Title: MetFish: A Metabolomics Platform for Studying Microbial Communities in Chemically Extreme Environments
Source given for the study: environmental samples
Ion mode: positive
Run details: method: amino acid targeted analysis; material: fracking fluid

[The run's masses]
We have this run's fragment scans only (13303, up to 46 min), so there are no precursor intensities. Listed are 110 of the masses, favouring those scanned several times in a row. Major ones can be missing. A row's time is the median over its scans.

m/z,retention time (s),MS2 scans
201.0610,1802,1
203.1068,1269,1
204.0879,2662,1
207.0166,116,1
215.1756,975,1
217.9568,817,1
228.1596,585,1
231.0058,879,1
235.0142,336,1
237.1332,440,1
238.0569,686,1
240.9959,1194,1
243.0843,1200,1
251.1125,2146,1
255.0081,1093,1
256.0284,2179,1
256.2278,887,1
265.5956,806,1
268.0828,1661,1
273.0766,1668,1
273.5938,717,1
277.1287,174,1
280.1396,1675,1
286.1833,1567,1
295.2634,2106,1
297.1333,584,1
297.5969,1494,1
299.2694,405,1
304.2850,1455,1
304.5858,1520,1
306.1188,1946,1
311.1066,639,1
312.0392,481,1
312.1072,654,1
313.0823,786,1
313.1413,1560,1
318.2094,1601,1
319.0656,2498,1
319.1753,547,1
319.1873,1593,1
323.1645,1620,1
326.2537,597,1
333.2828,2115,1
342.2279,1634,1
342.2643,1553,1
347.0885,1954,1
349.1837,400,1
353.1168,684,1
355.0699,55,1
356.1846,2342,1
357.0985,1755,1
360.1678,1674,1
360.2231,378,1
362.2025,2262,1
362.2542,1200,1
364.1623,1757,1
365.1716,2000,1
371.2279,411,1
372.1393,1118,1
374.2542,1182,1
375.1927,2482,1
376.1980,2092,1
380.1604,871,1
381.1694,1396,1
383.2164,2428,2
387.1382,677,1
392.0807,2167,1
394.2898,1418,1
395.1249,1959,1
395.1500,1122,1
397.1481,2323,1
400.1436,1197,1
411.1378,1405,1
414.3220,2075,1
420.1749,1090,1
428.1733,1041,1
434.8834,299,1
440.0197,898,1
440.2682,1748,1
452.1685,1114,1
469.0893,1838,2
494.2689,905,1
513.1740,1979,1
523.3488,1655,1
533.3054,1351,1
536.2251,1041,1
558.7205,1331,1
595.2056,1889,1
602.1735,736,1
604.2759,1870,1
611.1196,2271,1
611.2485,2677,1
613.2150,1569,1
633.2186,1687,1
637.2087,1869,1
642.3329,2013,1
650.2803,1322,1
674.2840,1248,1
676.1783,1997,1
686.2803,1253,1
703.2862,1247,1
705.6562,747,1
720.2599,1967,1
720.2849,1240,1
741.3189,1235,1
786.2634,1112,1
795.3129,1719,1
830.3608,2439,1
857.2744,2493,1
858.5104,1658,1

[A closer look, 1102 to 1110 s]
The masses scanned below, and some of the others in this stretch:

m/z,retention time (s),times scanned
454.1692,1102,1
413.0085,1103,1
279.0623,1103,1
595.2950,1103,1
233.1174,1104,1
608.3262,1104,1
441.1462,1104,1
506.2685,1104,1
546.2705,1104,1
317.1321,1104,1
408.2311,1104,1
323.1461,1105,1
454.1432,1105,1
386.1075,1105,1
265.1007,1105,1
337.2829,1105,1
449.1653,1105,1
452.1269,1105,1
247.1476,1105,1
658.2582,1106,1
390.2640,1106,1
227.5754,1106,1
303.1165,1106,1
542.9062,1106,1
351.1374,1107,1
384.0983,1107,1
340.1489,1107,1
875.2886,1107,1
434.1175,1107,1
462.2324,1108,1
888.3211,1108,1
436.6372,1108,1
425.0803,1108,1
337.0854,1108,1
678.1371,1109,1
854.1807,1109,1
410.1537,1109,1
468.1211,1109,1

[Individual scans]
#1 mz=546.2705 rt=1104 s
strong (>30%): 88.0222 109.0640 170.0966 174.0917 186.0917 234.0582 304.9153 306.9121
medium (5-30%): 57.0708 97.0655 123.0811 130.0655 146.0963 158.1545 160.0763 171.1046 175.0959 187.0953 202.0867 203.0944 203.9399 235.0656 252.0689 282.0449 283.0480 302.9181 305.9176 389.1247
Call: Fragments with one fitting formula: 158.1545 C9H20NO+, 130.0655 C9H8N+, 123.0811 C8H11O+, 97.0655 C6H9O+, 57.0708 C4H9+.

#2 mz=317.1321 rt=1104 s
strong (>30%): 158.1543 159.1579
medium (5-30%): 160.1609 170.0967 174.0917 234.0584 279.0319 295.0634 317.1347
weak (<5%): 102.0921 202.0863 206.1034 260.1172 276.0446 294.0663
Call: Best ion formula, uncertain: C17H21N2O2S+. This scan alone may not settle the call.

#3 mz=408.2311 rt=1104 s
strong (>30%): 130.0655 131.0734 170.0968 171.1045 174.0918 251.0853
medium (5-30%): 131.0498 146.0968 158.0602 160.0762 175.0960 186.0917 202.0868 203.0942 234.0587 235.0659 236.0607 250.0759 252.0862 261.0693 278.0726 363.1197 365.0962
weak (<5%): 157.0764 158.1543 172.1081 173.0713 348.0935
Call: Fragments with one fitting formula: 146.0968 C10H12N+, 130.0655 C9H8N+.

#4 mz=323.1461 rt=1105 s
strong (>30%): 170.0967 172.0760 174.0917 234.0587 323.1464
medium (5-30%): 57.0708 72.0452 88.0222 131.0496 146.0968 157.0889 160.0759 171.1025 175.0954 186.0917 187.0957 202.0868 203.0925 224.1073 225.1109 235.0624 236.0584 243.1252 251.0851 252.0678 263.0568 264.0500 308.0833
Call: Fragments with one fitting formula: 72.0452 C3H6NO+, 57.0708 C4H9+. Formula candidates: C13H27N2O3S2+ 0.10.

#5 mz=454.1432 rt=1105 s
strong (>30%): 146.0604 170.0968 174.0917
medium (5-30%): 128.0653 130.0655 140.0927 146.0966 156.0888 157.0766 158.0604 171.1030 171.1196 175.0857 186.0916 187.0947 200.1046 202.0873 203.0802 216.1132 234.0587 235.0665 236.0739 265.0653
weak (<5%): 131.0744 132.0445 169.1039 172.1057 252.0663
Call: Ion C23H24N3O5S+, likely [M+H]+ of C23H23N3O5S; structure open. (p = 0.85).
Candidates for C23H23N3O5S [M+H]+, with the chance of each: CN(C)c1cccc2c(S(=O)(=O)NC(Cc3c[nH]c4ccc(O)cc34)C(=O)O)cccc12 (in silico), p=0.11 | not listed, p=0.89
Peak formulas, by exact mass: m/z 130.0655 C9H8N+ | m/z 132.0445 C8H6NO+ | m/z 146.0604 C9H8NO+ | m/z 146.0966 C10H12N+ | m/z 157.0766 C10H9N2+ | m/z 158.0604 C10H8NO+ | m/z 186.0916 C12H12NO+ | m/z 200.1046 C8H14N3O3+ | m/z 202.0873 C12H12NO2+ | m/z 234.0587 C12H12NO2S+

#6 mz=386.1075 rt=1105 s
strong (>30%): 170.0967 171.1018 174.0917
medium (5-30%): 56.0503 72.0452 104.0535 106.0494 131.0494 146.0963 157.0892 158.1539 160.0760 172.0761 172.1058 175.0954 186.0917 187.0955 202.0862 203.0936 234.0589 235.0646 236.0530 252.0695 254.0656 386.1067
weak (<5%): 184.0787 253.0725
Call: Fragments with one fitting formula: 72.0452 C3H6NO+, 56.0503 C3H6N+.

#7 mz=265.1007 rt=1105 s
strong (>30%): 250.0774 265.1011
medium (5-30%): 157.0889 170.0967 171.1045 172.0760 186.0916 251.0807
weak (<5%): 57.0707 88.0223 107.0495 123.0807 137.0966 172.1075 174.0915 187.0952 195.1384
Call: Tentatively 5-(dimethylamino)-N-methylnaphthalene-1-sulfonamide, CNS(=O)(=O)c1cccc2c(N(C)C)cccc12 (C13H16N2O2S, [M+H]+). (p = 0.63). Likely class: Naphthalenes.
Candidates for C13H16N2O2S [M+H]+, with the chance of each: 5-(dimethylamino)-N-methylnaphthalene-1-sulfonamide, CNS(=O)(=O)c1cccc2c(N(C)C)cccc12, p=0.63 | not listed, p=0.37
Peak formulas, by exact mass: m/z 57.0707 C4H9+ | m/z 88.0223 C3H6NS+ | m/z 107.0495 C7H7O+ | m/z 157.0889 C11H11N+• | m/z 172.0760 C11H10NO+ | m/z 186.0916 C12H12NO+ | m/z 250.0774 C12H14N2O2S+• | m/z 265.1011 C13H17N2O2S+ (precursor)

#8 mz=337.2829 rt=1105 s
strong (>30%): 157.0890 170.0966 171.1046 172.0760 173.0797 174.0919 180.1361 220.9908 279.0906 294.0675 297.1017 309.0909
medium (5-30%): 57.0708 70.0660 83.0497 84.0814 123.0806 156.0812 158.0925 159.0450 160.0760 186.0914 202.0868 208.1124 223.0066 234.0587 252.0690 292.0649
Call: Composition C18H38N2NaO2+; not identified further. This scan alone may not settle the call.

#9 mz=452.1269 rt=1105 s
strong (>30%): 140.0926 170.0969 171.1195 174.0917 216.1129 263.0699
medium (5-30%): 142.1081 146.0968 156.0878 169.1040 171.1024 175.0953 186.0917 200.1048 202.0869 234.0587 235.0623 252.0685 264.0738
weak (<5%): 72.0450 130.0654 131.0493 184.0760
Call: Fragments with one fitting formula: 146.0968 C10H12N+.

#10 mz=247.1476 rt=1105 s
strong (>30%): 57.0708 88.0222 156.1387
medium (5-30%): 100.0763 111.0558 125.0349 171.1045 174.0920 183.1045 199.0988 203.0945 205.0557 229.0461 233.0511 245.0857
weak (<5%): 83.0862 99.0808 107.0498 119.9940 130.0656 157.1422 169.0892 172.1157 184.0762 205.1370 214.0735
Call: Formula candidates: C11H23N2O2S+ 0.53. The first would be C11H22N2O2S as [M+H]+. Assuming C11H23N2O2S+: fragment formulas: 172.1157 C9H18NS+, 156.1387 C9H18NO+, 111.0558 C5H7N2O+, 100.0763 C5H10NO+, 88.0222 C3H6NS+, 57.0708 C4H9+.

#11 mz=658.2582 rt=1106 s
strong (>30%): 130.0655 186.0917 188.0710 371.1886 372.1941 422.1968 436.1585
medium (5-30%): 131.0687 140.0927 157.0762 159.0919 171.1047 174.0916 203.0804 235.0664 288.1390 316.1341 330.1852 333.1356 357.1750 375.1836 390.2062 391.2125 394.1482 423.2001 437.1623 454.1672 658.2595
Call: Fragments with one fitting formula: 159.0919 C10H11N2+, 157.0762 C10H9N2+, 130.0655 C9H8N+.

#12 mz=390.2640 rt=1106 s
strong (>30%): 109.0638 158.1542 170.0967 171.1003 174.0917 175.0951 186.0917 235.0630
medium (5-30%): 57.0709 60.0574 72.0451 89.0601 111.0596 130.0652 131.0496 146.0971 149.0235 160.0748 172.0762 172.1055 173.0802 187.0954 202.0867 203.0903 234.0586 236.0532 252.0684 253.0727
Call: Best ion formula, uncertain: C23H36NO4+. (p = 0.66).
Peak formulas, by exact mass: m/z 57.0709 C4H9+ | m/z 72.0451 C3H6NO+ | m/z 130.0652 C9H8N+ | m/z 131.0496 C9H7O+ | m/z 146.0971 C10H12N+ | m/z 149.0235 C8H5O3+ | m/z 158.1542 C9H20NO+ | m/z 172.0762 C11H10NO+ | m/z 186.0917 C12H12NO+ | m/z 202.0867 C12H12NO2+

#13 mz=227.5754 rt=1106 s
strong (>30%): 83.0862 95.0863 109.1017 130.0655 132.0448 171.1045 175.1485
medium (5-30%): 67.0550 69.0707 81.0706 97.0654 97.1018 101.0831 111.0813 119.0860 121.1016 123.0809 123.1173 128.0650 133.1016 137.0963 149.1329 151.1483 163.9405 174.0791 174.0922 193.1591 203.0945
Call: Not annotated.

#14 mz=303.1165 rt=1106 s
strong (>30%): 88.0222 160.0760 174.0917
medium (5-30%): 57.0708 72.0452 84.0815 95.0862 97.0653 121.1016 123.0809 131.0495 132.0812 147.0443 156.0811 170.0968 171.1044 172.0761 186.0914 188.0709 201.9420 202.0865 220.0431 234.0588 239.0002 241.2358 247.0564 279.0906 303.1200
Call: Best ion formula, uncertain: C16H19N2O2S+. This ion alone may not settle the call. (p = 0.81).
Peak formulas, by exact mass: m/z 57.0708 C4H9+ | m/z 72.0452 C3H6NO+ | m/z 84.0815 C5H10N+ | m/z 88.0222 C3H6NS+ | m/z 95.0862 C7H11+ | m/z 97.0653 C6H9O+ | m/z 121.1016 C9H13+ | m/z 123.0809 C8H11O+ | m/z 131.0495 C9H7O+ | m/z 132.0812 C9H10N+ | m/z 147.0443 C9H7O2+ | m/z 156.0811 C11H10N+ | m/z 160.0760 C10H10NO+ | m/z 172.0761 C11H10NO+ | m/z 186.0914 C12H12NO+ | m/z 188.0709 C11H10NO2+ | m/z 202.0865 C12H12NO2+ | m/z 220.0431 C11H10NO2S+ | m/z 234.0588 C12H12NO2S+ | m/z 303.1200 C16H19N2O2S+ (precursor)

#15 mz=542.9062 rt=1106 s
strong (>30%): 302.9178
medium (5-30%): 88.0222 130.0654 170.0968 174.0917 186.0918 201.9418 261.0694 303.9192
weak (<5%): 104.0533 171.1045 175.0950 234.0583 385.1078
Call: Fragments with one fitting formula: 130.0654 C9H8N+.

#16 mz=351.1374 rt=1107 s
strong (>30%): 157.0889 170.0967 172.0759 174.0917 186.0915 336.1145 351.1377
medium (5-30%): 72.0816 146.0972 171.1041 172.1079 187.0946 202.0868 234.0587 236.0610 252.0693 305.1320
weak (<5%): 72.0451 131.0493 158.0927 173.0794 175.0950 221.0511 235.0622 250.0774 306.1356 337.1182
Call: Ion C17H23N2O4S+, likely [M+H]+ of C17H22N2O4S; structure open. (p = 0.99). Likely class: Naphthalenes.
Candidates for C17H22N2O4S [M+H]+, with the chance of each: CC(C)C(NS(=O)(=O)c1cccc2c(N(C)C)cccc12)C(=O)O, p=0.46 | CCCC(NS(=O)(=O)c1cccc2c(N(C)C)cccc12)C(=O)O, p=0.05 | not listed, p=0.49
Peak formulas, by exact mass: m/z 72.0816 C4H10N+ | m/z 131.0493 C9H7O+ | m/z 146.0972 C10H12N+ | m/z 157.0889 C11H11N+• | m/z 172.0759 C11H10NO+ | m/z 186.0915 C12H12NO+ | m/z 202.0868 C12H12NO2+ | m/z 234.0587 C12H12NO2S+ | m/z 252.0693 C12H14NO3S+ | m/z 336.1145 C16H20N2O4S+• | m/z 351.1377 C17H23N2O4S+ (precursor)

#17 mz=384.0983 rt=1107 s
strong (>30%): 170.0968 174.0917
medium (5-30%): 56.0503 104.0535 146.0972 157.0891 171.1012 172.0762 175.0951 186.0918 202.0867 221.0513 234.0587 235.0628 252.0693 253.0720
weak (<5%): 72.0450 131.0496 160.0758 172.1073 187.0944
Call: Fragments with one fitting formula: 146.0972 C10H12N+, 56.0503 C3H6N+.

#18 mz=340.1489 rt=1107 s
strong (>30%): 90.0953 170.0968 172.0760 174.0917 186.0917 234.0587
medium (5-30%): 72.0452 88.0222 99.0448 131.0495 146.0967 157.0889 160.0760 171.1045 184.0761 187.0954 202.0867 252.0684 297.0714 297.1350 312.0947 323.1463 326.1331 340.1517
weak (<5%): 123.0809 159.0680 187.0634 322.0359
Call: Fragments with one fitting formula: 146.0967 C10H12N+, 99.0448 C5H7O2+, 72.0452 C3H6NO+. Formula candidates: C19H22N3OS+ 0.17.

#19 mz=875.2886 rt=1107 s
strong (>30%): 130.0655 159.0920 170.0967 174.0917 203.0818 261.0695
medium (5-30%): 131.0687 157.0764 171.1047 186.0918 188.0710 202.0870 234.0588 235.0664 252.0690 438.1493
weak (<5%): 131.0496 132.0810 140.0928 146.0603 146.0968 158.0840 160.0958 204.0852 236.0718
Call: Best ion formula, uncertain: C46H47N6O8S2+. This ion alone may not settle the call. (p = 0.71).
Peak formulas, by exact mass: m/z 130.0655 C9H8N+ | m/z 146.0603 C9H8NO+ | m/z 157.0764 C10H9N2+ | m/z 159.0920 C10H11N2+ | m/z 186.0918 C12H12NO+ | m/z 188.0710 C11H10NO2+ | m/z 202.0870 C12H12NO2+ | m/z 203.0818 C11H11N2O2+ | m/z 234.0588 C12H12NO2S+ | m/z 235.0664 C10H11N4OS+

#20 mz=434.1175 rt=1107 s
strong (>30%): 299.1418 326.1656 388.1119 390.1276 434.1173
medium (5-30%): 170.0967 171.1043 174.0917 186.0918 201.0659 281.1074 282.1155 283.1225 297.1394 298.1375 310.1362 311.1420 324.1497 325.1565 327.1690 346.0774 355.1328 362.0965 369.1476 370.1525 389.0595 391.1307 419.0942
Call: Formula candidates: C23H20N3O4S+ 0.70. The first would be C23H19N3O4S as [M+H]+. Assuming C23H20N3O4S+: fragment formulas: 390.1276 C22H20N3O2S+, 389.0595 C21H13N2O4S+, 388.1119 C22H18N3O2S+, 362.0965 C20H16N3O2S+, 326.1656 C22H20N3+, 310.1362 C21H16N3+, 297.1394 C21H17N2+, 186.0918 C12H12NO+.

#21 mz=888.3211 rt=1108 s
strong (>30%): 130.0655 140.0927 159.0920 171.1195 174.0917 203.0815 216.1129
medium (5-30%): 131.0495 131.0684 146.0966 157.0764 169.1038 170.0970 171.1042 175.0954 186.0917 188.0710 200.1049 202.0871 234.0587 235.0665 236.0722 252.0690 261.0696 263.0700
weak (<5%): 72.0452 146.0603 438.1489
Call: Fragments with one fitting formula: 159.0920 C10H11N2+, 157.0764 C10H9N2+, 146.0966 C10H12N+, 130.0655 C9H8N+.

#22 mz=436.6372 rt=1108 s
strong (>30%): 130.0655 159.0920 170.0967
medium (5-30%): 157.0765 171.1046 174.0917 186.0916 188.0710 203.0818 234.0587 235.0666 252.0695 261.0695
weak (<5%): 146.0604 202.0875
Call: Fragments with one fitting formula: 159.0920 C10H11N2+, 157.0765 C10H9N2+, 130.0655 C9H8N+.

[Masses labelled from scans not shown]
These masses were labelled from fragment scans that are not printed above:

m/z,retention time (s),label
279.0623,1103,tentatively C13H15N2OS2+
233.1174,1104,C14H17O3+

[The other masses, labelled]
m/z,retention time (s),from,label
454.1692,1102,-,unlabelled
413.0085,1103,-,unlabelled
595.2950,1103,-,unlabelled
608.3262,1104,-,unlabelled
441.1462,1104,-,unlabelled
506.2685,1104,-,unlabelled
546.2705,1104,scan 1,unlabelled
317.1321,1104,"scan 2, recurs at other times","tentatively C17H21N2O2S+ (perhaps background, or a peak's tail)"
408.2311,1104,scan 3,unlabelled
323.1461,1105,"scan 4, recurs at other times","unlabelled (perhaps background, or a peak's tail)"
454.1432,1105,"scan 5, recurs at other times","probably C23H23N3O5S [M+H]+ (perhaps background, or a peak's tail)"
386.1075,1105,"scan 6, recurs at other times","unlabelled (perhaps background, or a peak's tail)"
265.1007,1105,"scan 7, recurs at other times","tentatively 5-(dimethylamino)-N-methylnaphthalene-1-sulfonamide, C13H16N2O2S [M+H]+ (perhaps background, or a peak's tail)"
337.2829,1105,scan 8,probably C18H38N2NaO2+
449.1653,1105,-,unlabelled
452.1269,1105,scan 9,unlabelled
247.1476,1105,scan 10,unlabelled
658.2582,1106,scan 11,unlabelled
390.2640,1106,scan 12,tentatively C23H36NO4+
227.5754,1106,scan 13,unlabelled
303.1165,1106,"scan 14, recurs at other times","tentatively C16H19N2O2S+ (perhaps background, or a peak's tail)"
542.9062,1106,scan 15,unlabelled
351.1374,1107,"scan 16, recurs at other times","probably C17H22N2O4S [M+H]+ (perhaps background, or a peak's tail)"
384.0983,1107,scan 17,unlabelled
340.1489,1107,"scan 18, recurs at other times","unlabelled (perhaps background, or a peak's tail)"
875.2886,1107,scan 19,tentatively C46H47N6O8S2+
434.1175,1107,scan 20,unlabelled
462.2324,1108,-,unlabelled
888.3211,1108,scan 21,unlabelled
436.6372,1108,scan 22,unlabelled
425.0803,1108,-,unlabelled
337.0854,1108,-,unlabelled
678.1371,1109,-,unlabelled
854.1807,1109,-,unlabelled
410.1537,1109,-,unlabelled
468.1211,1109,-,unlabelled